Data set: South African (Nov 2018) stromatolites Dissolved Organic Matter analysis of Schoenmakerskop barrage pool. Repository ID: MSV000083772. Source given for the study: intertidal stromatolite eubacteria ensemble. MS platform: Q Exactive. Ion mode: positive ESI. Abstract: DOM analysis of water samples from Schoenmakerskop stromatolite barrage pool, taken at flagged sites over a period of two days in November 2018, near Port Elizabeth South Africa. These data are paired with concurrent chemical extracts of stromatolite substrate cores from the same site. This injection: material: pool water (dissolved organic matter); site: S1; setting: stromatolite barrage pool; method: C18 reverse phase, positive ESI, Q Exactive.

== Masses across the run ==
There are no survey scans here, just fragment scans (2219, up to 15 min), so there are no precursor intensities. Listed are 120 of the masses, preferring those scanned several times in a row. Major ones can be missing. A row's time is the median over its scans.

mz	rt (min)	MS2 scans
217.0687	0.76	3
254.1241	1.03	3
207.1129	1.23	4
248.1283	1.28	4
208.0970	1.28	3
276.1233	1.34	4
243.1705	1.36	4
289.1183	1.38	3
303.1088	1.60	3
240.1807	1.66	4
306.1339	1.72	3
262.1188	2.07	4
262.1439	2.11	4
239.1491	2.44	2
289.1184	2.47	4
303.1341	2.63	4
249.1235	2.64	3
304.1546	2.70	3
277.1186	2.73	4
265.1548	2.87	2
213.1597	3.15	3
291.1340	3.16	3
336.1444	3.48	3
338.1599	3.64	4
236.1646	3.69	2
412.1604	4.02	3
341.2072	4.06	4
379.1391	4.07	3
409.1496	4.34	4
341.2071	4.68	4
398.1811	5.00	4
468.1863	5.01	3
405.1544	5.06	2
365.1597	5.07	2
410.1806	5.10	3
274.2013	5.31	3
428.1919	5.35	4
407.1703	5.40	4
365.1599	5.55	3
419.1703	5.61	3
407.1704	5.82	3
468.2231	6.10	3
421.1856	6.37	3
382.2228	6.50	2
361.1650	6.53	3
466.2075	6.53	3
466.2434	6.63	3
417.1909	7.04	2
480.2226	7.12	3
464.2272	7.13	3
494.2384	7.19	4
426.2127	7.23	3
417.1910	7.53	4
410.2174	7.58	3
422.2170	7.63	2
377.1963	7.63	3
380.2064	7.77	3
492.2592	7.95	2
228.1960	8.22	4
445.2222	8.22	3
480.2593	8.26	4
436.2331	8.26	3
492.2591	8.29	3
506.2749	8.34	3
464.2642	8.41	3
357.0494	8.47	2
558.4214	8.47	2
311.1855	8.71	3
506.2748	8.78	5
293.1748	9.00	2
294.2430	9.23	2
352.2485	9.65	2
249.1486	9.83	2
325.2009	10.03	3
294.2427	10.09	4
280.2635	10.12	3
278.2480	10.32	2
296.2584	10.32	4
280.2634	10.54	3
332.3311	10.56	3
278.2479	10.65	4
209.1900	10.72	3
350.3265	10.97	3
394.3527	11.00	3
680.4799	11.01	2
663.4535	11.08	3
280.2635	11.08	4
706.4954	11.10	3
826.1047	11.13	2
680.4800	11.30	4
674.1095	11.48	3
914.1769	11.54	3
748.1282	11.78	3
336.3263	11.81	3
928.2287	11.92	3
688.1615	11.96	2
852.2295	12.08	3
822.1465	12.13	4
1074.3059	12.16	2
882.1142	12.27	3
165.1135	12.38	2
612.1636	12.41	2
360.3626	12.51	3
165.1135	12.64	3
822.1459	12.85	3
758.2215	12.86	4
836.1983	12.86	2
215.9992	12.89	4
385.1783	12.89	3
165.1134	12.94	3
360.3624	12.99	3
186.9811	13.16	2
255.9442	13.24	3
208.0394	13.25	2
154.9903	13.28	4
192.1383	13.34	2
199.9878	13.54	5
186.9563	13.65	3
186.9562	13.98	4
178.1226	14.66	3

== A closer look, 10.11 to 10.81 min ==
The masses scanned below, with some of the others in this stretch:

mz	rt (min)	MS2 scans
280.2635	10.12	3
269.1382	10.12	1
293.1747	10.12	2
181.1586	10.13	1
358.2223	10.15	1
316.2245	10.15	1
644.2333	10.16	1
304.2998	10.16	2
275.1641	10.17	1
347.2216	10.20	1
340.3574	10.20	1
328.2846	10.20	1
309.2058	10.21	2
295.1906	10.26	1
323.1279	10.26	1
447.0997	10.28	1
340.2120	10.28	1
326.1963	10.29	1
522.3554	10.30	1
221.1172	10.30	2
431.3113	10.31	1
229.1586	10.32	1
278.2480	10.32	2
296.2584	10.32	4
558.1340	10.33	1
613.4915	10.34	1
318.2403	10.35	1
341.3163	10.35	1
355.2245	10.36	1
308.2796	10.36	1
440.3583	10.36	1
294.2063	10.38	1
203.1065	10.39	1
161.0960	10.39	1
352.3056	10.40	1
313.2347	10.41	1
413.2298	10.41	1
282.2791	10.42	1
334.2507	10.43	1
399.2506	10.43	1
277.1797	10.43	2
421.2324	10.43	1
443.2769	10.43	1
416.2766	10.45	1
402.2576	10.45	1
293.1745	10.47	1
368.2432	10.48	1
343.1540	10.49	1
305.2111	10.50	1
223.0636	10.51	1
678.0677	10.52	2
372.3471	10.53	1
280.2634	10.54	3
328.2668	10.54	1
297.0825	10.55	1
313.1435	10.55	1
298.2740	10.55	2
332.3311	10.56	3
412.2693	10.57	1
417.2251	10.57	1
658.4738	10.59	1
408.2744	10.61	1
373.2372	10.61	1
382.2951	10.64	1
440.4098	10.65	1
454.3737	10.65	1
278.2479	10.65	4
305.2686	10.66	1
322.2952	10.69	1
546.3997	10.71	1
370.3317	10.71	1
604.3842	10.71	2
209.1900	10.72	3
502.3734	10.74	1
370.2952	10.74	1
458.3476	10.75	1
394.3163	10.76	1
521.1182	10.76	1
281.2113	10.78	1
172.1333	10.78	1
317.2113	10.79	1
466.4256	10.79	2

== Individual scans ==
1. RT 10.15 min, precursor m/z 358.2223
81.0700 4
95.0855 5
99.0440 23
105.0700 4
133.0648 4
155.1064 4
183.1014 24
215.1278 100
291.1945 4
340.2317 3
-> Likely formula C18H28O6 ([M+NH4]+, ion C18H32NO6+). A better scan would help confirm this. (p = 0.82).
Peaks: 215.1278 = C11H19O4+; 183.1014 = C10H15O3+; 133.0648 = C9H9O+; 105.0700 = C8H9+; 99.0440 = C5H7O2+; 95.0855 = C7H11+; 81.0700 = C6H9+

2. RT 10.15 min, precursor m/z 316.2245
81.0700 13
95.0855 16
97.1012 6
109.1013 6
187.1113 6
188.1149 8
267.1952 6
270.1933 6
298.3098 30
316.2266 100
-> Small ions: 109.1013 C8H13+, 97.1012 C7H13+, 95.0855 C7H11+, 81.0700 C6H9+.

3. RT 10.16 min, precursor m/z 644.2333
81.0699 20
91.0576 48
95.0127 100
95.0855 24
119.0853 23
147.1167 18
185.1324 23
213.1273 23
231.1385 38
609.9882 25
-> Small ions: 147.1167 C11H15+, 119.0853 C9H11+, 95.0855 C7H11+, 95.0127 C5H3O2+, 81.0699 C6H9+.

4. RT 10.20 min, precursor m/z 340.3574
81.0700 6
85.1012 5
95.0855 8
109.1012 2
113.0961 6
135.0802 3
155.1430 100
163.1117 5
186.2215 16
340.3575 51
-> The ion is C22H46NO+. (p = 1.00).
Peaks: 340.3575 = C22H46NO+ precursor; 186.2215 = C12H28N+; 155.1430 = C10H19O+; 113.0961 = C7H13O+; 95.0855 = C7H11+; 85.1012 = C6H13+; 81.0700 = C6H9+

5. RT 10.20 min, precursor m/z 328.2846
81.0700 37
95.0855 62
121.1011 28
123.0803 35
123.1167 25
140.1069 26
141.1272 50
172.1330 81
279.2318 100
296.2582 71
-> The ion is C19H38NO3+. (p = 1.00).
Peaks: 296.2582 = C18H34NO2+; 279.2318 = C18H31O2+; 172.1330 = C9H18NO2+; 141.1272 = C9H17O+; 140.1069 = C8H14NO+; 123.1167 = C9H15+; 123.0803 = C8H11O+; 121.1011 = C9H13+; 95.0855 = C7H11+; 81.0700 = C6H9+

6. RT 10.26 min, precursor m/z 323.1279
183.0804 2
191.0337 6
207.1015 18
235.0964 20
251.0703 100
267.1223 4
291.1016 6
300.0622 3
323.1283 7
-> [M+H]+ of C20H18O4; best candidate, uncertain: Pyranocoumarin, COC1(C)CC(c2ccccc2)c2c(c3ccccc3oc2=O)O1. (p = 0.67).
Ranked candidates for C20H18O4 [M+H]+: Pyranocoumarin, COC1(C)CC(c2ccccc2)c2c(c3ccccc3oc2=O)O1, p=0.67; something else, p=0.33
Peaks: 323.1283 = C20H19O4+ precursor; 291.1016 = C19H15O3+; 251.0703 = C16H11O3+; 235.0964 = C13H15O4+; 207.1015 = C12H15O3+; 191.0337 = C10H7O4+

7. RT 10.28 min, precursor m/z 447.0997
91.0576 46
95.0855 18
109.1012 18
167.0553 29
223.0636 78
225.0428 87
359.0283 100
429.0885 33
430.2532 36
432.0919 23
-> Reads as siloxane background ion. (p = 0.95)

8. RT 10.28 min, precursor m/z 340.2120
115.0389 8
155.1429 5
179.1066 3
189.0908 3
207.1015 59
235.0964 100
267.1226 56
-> Tentative composition C18H30NO5+. (p = 0.51).
Peaks: 267.1226 = C14H19O5+; 207.1015 = C12H15O3+; 155.1429 = C10H19O+; 115.0389 = C5H7O3+

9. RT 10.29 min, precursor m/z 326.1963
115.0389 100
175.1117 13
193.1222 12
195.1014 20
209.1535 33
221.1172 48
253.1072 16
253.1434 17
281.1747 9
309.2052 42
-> Tentative composition C17H28NO5+. (p = 0.88).
Peaks: 281.1747 = C16H25O4+; 253.1434 = C14H21O4+; 253.1072 = C13H17O5+; 221.1172 = C13H17O3+; 209.1535 = C13H21O2+; 195.1014 = C11H15O3+; 193.1222 = C12H17O2+; 175.1117 = C12H15O+; 115.0389 = C5H7O3+

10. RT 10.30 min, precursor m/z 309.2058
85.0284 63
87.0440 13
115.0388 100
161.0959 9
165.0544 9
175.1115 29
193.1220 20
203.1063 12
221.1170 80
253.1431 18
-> Likely formula C18H28O4 ([M+H]+, ion C18H29O4+). (p = 0.83).
Peaks: 253.1431 = C14H21O4+; 221.1170 = C13H17O3+; 193.1220 = C12H17O2+; 175.1115 = C12H15O+; 165.0544 = C9H9O3+; 161.0959 = C11H13O+; 115.0388 = C5H7O3+; 87.0440 = C4H7O2+; 85.0284 = C4H5O2+

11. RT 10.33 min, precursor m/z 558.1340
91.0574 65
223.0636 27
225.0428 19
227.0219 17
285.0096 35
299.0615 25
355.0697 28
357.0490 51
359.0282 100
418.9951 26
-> Reads as siloxane background ion. (p = 0.95)

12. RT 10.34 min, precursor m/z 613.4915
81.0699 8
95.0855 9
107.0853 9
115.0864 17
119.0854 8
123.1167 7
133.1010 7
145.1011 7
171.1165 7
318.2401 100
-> A weak lead: FA 18:2;O amide, C18H33NO2, [2M+Na]+. This ion alone may not settle the call. (p = 0.60).
Peaks: 318.2401 = C18H33NNaO2+; 171.1165 = C13H15+; 145.1011 = C11H13+; 133.1010 = C10H13+; 123.1167 = C9H15+; 119.0854 = C9H11+; 115.0864 = C5H11N2O+; 107.0853 = C8H11+; 95.0855 = C7H11+; 81.0699 = C6H9+

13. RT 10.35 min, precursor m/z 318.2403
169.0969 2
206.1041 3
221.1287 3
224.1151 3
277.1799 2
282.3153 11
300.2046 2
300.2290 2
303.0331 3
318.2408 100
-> Elutes with scan 12, and the two masses fit one molecule, C18H33NO2, as [2M+Na]+ there and [M+Na]+ here. That would make the ion C18H33NNaO2+.

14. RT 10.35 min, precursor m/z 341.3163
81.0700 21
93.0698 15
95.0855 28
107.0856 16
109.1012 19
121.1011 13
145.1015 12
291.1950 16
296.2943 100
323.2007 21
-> Tentative composition C20H41N2O2+. This ion alone may not settle the call. (p = 0.51).
Peaks: 296.2943 = C19H38NO+; 145.1015 = C11H13+; 121.1011 = C9H13+; 109.1012 = C8H13+; 107.0856 = C8H11+; 95.0855 = C7H11+; 93.0698 = C7H9+; 81.0700 = C6H9+

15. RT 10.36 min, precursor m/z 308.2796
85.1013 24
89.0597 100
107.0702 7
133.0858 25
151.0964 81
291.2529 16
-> [M+NH4]+ of C16H34O4; a weak lead is 2-[2-(2-decoxyethoxy)ethoxy]ethanol, CCCCCCCCCCOCCOCCOCCO or something close to it. (p = 0.56).
Peaks: 291.2529 = C16H35O4+; 151.0964 = C6H15O4+; 107.0702 = C4H11O3+; 85.1013 = C6H13+

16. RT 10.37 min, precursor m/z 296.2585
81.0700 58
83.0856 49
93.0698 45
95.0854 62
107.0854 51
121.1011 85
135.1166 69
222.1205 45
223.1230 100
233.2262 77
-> Comes out with scan 12, and together they fit one molecule, C18H33NO2, as [2M+Na]+ there and [M+H]+ here. The ion is then C18H34NO2+.
Peaks: 233.2262 = C17H29+; 135.1166 = C10H15+; 121.1011 = C9H13+; 107.0854 = C8H11+; 95.0854 = C7H11+; 93.0698 = C7H9+; 83.0856 = C6H11+; 81.0700 = C6H9+

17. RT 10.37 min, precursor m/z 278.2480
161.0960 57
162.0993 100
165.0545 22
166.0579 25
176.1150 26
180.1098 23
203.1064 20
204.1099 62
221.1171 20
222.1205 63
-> Comes out with scan 12, and the two masses fit one molecule, C18H33NO2, as [2M+Na]+ there and [M+H-H2O]+ here. The ion is then C18H32NO+.

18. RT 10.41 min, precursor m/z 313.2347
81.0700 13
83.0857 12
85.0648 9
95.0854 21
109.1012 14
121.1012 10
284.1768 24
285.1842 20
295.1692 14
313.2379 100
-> Appears at about the same time as scan 15, and together they fit one molecule, C16H34O4, as [M+NH4]+ there and [M+Na]+ here. Going by this scan only: Small ions: 109.1012 C8H13+, 95.0854 C7H11+, 85.0648 C5H9O+, 83.0857 C6H11+, 81.0700 C6H9+.

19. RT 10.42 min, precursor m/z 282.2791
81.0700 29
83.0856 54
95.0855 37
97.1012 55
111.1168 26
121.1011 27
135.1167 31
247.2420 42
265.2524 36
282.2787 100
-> A weak lead: FA 18:1 amide, C18H35NO, [M+H]+. (p = 0.64).
Peaks: 282.2787 = C18H36NO+ precursor; 265.2524 = C18H33O+; 247.2420 = C18H31+; 135.1167 = C10H15+; 121.1011 = C9H13+; 111.1168 = C8H15+; 97.1012 = C7H13+; 95.0855 = C7H11+; 83.0856 = C6H11+; 81.0700 = C6H9+

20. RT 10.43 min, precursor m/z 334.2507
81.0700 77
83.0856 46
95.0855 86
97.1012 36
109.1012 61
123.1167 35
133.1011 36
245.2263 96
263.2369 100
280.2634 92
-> Small ions: 133.1011 C10H13+, 123.1167 C9H15+, 109.1012 C8H13+, 97.1012 C7H13+, 95.0855 C7H11+, 83.0856 C6H11+, 81.0700 C6H9+.

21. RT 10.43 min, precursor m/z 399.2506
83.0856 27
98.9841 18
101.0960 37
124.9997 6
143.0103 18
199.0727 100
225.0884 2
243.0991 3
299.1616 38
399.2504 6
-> [M+H]+, C18H39O7P, CCCCOCCOP(=O)(OCCOCCCC)OCCOCCCC, Tri(butoxyethyl)phosphate [level 2] No standard was run, so an isomer is possible.
Peaks: 399.2504 = C18H40O7P+ precursor; 299.1616 = C12H28O6P+; 243.0991 = C8H20O6P+; 225.0884 = C8H18O5P+; 199.0727 = C6H16O5P+; 143.0103 = C2H8O5P+; 124.9997 = C2H6O4P+; 101.0960 = C6H13O+; 98.9841 = H4O4P+; 83.0856 = C6H11+

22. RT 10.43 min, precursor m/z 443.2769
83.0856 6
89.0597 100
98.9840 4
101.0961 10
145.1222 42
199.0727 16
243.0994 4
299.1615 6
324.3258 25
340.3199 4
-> Likely formula C20H43O8P ([M+H]+, ion C20H44O8P+). (p = 0.93).
Ranked candidates for C20H43O8P [M+H]+: CCCCOCCOCCOP(=O)(OCCOCCCC)OCCOCCCC (in silico), p=0.09; CCCCOCCOCCOP(=O)(OCCCC)OCCOCCOCCCC (in silico), p=0.08; something else, p=0.83
Peaks: 299.1615 = C12H28O6P+; 199.0727 = C6H16O5P+; 145.1222 = C8H17O2+; 101.0961 = C6H13O+; 98.9840 = H4O4P+; 89.0597 = C4H9O2+; 83.0856 = C6H11+

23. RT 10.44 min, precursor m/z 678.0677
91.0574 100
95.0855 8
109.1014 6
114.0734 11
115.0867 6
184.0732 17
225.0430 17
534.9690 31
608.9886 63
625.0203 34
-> Small ions: 115.0867 C5H11N2O+, 109.1014 C8H13+, 95.0855 C7H11+.

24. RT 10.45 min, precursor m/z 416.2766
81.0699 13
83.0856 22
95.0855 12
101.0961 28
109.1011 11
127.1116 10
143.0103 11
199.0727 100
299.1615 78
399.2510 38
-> Comes out with scan 21, and the two masses fit one molecule, C18H39O7P, as [M+H]+ there and [M+NH4]+ here. [M+NH4]+ of C18H39O7P; probably Tri(butoxyethyl)phosphate, CCCCOCCOP(=O)(OCCOCCCC)OCCOCCCC or a near isomer. (p = 0.89).
Ranked candidates for C18H39O7P [M+NH4]+: Tri(butoxyethyl)phosphate, CCCCOCCOP(=O)(OCCOCCCC)OCCOCCCC, p=0.41; tris[2-(2-methylpropoxy)ethyl] phosphate, CC(C)COCCOP(=O)(OCCOCC(C)C)OCCOCC(C)C, p=0.05; something else, p=0.54
Peaks: 399.2510 = C18H40O7P+; 299.1615 = C12H28O6P+; 199.0727 = C6H16O5P+; 143.0103 = C2H8O5P+; 127.1116 = C8H15O+; 109.1011 = C8H13+; 101.0961 = C6H13O+; 95.0855 = C7H11+; 83.0856 = C6H11+; 81.0699 = C6H9+

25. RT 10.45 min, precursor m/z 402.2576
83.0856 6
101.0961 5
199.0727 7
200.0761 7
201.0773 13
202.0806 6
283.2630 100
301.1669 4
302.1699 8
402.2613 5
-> Small ions: 101.0961 C6H13O+, 83.0856 C6H11+.

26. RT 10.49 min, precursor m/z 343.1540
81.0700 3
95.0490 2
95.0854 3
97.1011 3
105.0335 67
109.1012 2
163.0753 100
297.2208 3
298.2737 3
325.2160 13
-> [M+H]+ of C20H22O5; best candidate, uncertain: Di(propylene glycol) dibenzoate, CC(COCC(C)OC(=O)c1ccccc1)OC(=O)c1ccccc1. (p = 0.59).
Ranked candidates for C20H22O5 [M+H]+: Di(propylene glycol) dibenzoate, CC(COCC(C)OC(=O)c1ccccc1)OC(=O)c1ccccc1, p=0.59; 2-(2-benzoyloxypropoxy)propyl benzoate, CC(COC(=O)c1ccccc1)OCC(C)OC(=O)c1ccccc1, p=0.11; 3-(3-benzoyloxypropoxy)propyl benzoate, O=C(OCCCOCCCOC(=O)c1ccccc1)c1ccccc1, p=0.10; 2-(1-benzoyloxypropan-2-yloxy)propyl benzoate, CC(COC(=O)c1ccccc1)OC(C)COC(=O)c1ccccc1, p=0.09; something else, p=0.11
Peaks: 163.0753 = C10H11O2+; 105.0335 = C7H5O+

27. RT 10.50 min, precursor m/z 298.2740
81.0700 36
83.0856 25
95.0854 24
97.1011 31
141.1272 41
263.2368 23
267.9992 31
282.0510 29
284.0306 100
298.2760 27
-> The ion is C18H36NO2+. (p = 1.00).
Peaks: 298.2760 = C18H36NO2+ precursor; 263.2368 = C18H31O+; 141.1272 = C9H17O+; 97.1011 = C7H13+; 95.0854 = C7H11+; 83.0856 = C6H11+; 81.0700 = C6H9+

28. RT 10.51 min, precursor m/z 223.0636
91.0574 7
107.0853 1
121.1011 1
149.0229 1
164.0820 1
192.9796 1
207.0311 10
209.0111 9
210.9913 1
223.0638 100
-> Probably not a sample metabolite as such: chromium adduct ion, CrC7H18NO2Na+. (p = 0.59)

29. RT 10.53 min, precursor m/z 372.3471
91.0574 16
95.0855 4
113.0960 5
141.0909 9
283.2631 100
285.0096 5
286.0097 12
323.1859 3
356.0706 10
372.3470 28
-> The ion is C22H46NO3+. (p = 0.97).
Peaks: 372.3470 = C22H46NO3+ precursor; 283.2631 = C18H35O2+; 141.0909 = C8H13O2+; 113.0960 = C7H13O+

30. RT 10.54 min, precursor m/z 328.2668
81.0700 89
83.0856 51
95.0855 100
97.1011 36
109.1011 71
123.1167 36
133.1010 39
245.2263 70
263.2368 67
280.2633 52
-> Ion C19H38NOS+; neutral C19H37NOS, RDBE 2; structure open.
Peaks: 280.2633 = C18H34NO+; 263.2368 = C18H31O+; 245.2263 = C18H29+; 133.1010 = C10H13+; 123.1167 = C9H15+; 109.1011 = C8H13+; 97.1011 = C7H13+; 95.0855 = C7H11+; 83.0856 = C6H11+; 81.0700 = C6H9+

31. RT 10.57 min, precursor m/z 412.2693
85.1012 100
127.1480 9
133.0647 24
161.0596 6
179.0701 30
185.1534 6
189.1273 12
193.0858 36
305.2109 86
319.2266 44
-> The ion is C22H38NO6+. (p = 0.96).
Peaks: 319.2266 = C20H31O3+; 305.2109 = C19H29O3+; 193.0858 = C11H13O3+; 189.1273 = C13H17O+; 185.1534 = C11H21O2+; 179.0701 = C10H11O3+; 161.0596 = C10H9O2+; 133.0647 = C9H9O+; 127.1480 = C9H19+; 85.1012 = C6H13+

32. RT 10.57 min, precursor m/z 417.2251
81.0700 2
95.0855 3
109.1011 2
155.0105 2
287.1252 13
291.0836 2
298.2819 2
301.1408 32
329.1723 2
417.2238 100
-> Tentative composition C22H34NaO6+. (p = 0.63).
Peaks: 417.2238 = C22H34NaO6+ precursor; 329.1723 = C18H26NaO4+; 301.1408 = C16H22NaO4+; 291.0836 = C13H16NaO6+; 287.1252 = C15H20NaO4+; 109.1011 = C8H13+; 95.0855 = C7H11+; 81.0700 = C6H9+

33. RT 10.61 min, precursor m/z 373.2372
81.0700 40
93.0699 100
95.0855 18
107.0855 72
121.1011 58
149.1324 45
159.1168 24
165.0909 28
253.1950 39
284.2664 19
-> The ion is C23H33O4+. (p = 1.00).
Peaks: 253.1950 = C19H25+; 165.0909 = C10H13O2+; 159.1168 = C12H15+; 149.1324 = C11H17+; 121.1011 = C9H13+; 107.0855 = C8H11+; 95.0855 = C7H11+; 93.0699 = C7H9+; 81.0700 = C6H9+

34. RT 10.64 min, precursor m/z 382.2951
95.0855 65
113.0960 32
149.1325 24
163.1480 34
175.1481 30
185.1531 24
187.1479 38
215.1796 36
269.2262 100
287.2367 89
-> The ion is C22H40NO4+. (p = 0.99).
Peaks: 287.2367 = C20H31O+; 269.2262 = C20H29+; 187.1479 = C14H19+; 185.1531 = C11H21O2+; 175.1481 = C13H19+; 163.1480 = C12H19+; 149.1325 = C11H17+; 113.0960 = C7H13O+; 95.0855 = C7H11+

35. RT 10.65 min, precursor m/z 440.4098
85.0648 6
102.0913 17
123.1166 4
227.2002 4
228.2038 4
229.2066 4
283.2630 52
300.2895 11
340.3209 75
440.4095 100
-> Likely formula C27H53NO3 ([M+H]+, ion C27H54NO3+). (p = 0.97).
Ranked candidates for C27H53NO3 [M+H]+: CCCCCCCCCCCCCCCC(=O)OCCN1C(C)(C)CC(O)CC1(C)C (in silico), p=0.20; something else, p=0.80
Peaks: 440.4095 = C27H54NO3+ precursor; 340.3209 = C21H42NO2+; 300.2895 = C18H38NO2+; 283.2630 = C18H35O2+; 227.2002 = C14H27O2+; 123.1166 = C9H15+; 102.0913 = C5H12NO+; 85.0648 = C5H9O+

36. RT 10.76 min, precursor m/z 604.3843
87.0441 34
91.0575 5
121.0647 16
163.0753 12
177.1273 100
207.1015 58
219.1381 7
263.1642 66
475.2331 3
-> [M+NH4]+ of C34H50O8, probably Cc1cc(CCC(=O)OCCOCCOCCOC(=O)CCc2cc(C)c(O)c(C(C)(C)C)c2)cc(C(C)(C)C)c1O. (p = 0.85).
Ranked candidates for C34H50O8 [M+NH4]+: Cc1cc(CCC(=O)OCCOCCOCCOC(=O)CCc2cc(C)c(O)c(C(C)(C)C)c2)cc(C(C)(C)C)c1O, p=0.85; something else, p=0.15
Peaks: 263.1642 = C16H23O3+; 219.1381 = C14H19O2+; 207.1015 = C12H15O3+; 177.1273 = C12H17O+; 163.0753 = C10H11O2+; 121.0647 = C8H9O+; 87.0441 = C4H7O2+

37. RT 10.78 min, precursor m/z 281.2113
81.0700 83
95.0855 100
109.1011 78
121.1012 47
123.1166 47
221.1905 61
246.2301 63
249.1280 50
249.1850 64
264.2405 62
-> The ion is C17H29O3+. (p = 0.99).
Peaks: 249.1850 = C16H25O2+; 221.1905 = C15H25O+; 123.1166 = C9H15+; 121.1012 = C9H13+; 109.1011 = C8H13+; 95.0855 = C7H11+; 81.0700 = C6H9+

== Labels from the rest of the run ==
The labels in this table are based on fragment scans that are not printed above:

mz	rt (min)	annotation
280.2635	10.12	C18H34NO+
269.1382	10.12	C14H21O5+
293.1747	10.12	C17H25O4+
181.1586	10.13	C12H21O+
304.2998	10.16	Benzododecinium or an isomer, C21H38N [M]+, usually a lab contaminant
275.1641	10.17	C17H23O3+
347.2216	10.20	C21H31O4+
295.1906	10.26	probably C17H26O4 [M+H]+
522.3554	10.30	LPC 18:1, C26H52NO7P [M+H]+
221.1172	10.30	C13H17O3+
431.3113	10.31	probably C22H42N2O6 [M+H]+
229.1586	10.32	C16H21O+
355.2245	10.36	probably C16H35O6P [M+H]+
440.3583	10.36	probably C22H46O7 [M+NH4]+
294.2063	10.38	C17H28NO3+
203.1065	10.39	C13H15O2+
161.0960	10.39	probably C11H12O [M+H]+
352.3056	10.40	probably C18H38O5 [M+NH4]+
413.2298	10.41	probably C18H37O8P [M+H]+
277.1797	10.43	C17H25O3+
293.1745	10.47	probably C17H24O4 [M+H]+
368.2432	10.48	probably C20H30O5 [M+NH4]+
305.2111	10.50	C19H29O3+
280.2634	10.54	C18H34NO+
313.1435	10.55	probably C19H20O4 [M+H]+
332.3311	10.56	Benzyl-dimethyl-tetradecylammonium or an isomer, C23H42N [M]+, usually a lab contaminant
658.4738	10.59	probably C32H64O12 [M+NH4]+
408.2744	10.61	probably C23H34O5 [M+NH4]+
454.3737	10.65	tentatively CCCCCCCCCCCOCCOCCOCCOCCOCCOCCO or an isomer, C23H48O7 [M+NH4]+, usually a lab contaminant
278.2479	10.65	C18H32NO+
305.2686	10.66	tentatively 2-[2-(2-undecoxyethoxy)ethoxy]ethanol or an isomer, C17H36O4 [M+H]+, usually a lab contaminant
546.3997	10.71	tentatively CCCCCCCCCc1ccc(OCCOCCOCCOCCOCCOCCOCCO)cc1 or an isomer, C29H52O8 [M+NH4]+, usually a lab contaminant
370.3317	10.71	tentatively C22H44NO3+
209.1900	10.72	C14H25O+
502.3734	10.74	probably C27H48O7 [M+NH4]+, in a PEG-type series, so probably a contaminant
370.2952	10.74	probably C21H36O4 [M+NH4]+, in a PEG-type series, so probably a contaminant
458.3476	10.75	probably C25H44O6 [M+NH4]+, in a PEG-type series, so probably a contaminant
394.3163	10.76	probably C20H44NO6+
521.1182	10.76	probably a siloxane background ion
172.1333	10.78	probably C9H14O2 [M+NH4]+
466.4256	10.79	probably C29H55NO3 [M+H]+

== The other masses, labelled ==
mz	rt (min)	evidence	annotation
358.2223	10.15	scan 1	probably C18H28O6 [M+NH4]+
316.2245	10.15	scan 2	unassigned
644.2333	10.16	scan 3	unassigned
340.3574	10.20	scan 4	C22H46NO+
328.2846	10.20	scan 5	C19H38NO3+
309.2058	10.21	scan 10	probably C18H28O4 [M+H]+
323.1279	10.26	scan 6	tentatively Pyranocoumarin, C20H18O4 [M+H]+
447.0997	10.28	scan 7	probably a siloxane background ion
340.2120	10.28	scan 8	tentatively C18H30NO5+
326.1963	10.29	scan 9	tentatively C17H28NO5+
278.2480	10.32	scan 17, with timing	probably [M+H-H2O]+ of the molecule that gives 613.4915 (tentatively FA 18:2;O amide)
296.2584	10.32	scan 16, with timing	probably [M+H]+ of the molecule that gives 613.4915 (tentatively FA 18:2;O amide)
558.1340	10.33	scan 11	probably a siloxane background ion
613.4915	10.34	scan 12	tentatively FA 18:2;O amide, C18H33NO2 [2M+Na]+
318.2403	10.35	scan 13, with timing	probably [M+Na]+ of the molecule that gives 613.4915 (tentatively FA 18:2;O amide)
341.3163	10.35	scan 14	tentatively C20H41N2O2+
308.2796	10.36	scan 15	tentatively 2-[2-(2-decoxyethoxy)ethoxy]ethanol or an isomer, C16H34O4 [M+NH4]+, usually a lab contaminant
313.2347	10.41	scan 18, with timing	probably [M+Na]+ of the molecule that gives 308.2796 (tentatively 2-[2-(2-decoxyethoxy)ethoxy]ethanol or an isomer), usually a lab contaminant
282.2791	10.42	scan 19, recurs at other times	tentatively FA 18:1 amide, C18H35NO [M+H]+, usually a lab contaminant (perhaps background, or a peak's tail)
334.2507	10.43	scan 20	unassigned
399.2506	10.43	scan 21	putatively Tri(butoxyethyl)phosphate, C18H39O7P [M+H]+, usually a lab contaminant
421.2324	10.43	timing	probably [M+Na]+ of the molecule that gives 399.2506 (putatively Tri(butoxyethyl)phosphate), usually a lab contaminant
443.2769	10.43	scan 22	probably C20H43O8P [M+H]+
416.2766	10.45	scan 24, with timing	probably [M+NH4]+ of the molecule that gives 399.2506 (putatively Tri(butoxyethyl)phosphate), usually a lab contaminant
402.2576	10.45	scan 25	unassigned
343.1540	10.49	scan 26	tentatively Di(propylene glycol) dibenzoate, C20H22O5 [M+H]+, usually a lab contaminant
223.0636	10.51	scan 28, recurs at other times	probably a chromium adduct ion (perhaps background, or a peak's tail)
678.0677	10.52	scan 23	unassigned
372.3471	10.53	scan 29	C22H46NO3+
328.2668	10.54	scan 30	C19H38NOS+
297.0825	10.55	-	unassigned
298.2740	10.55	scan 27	C18H36NO2+
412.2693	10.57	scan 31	C22H38NO6+
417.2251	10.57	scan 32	tentatively C22H34NaO6+
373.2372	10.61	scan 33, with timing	probably [M+H-H2O]+ of the molecule that gives 408.2744 (C23H34O5)
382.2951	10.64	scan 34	C22H40NO4+
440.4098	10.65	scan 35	probably C27H53NO3 [M+H]+
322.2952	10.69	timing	probably [M+NH4]+ of the molecule that gives 305.2686 (tentatively 2-[2-(2-undecoxyethoxy)ethoxy]ethanol or an isomer), usually a lab contaminant
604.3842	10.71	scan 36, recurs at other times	likely Cc1cc(CCC(=O)OCCOCCOCCOC(=O)CCc2cc(C)c(O)c(C(C)(C)C)c2)cc(C(C)(C)C)c1O, C34H50O8 [M+NH4]+, usually a lab contaminant (perhaps background, or a peak's tail)
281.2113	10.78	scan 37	C17H29O3+
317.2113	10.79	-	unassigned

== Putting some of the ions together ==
- At 10.34 min, 4 masses probably come from one molecule, tentatively FA 18:2;O amide (C18H33NO2): 613.4915 [2M+Na]+, 296.2584 [M+H]+, 318.2403 [M+Na]+ and 278.2480 [M+H-H2O]+.
- At 10.36 min, 2 masses probably come from one molecule, tentatively 2-[2-(2-decoxyethoxy)ethoxy]ethanol or an isomer (C16H34O4), usually a lab contaminant: 308.2796 [M+NH4]+ and 313.2347 [M+Na]+.
- At 10.43 min, 3 masses probably come from one molecule, putatively Tri(butoxyethyl)phosphate (C18H39O7P), usually a lab contaminant: 399.2506 [M+H]+, 421.2324 [M+Na]+ and 416.2766 [M+NH4]+.
- At 10.61 min, 2 masses probably come from one molecule, C23H34O5: 408.2744 [M+NH4]+ and 373.2372 [M+H-H2O]+.
- At 10.66 min, 2 masses probably come from one molecule, tentatively 2-[2-(2-undecoxyethoxy)ethoxy]ethanol or an isomer (C17H36O4), usually a lab contaminant: 305.2686 [M+H]+ and 322.2952 [M+NH4]+.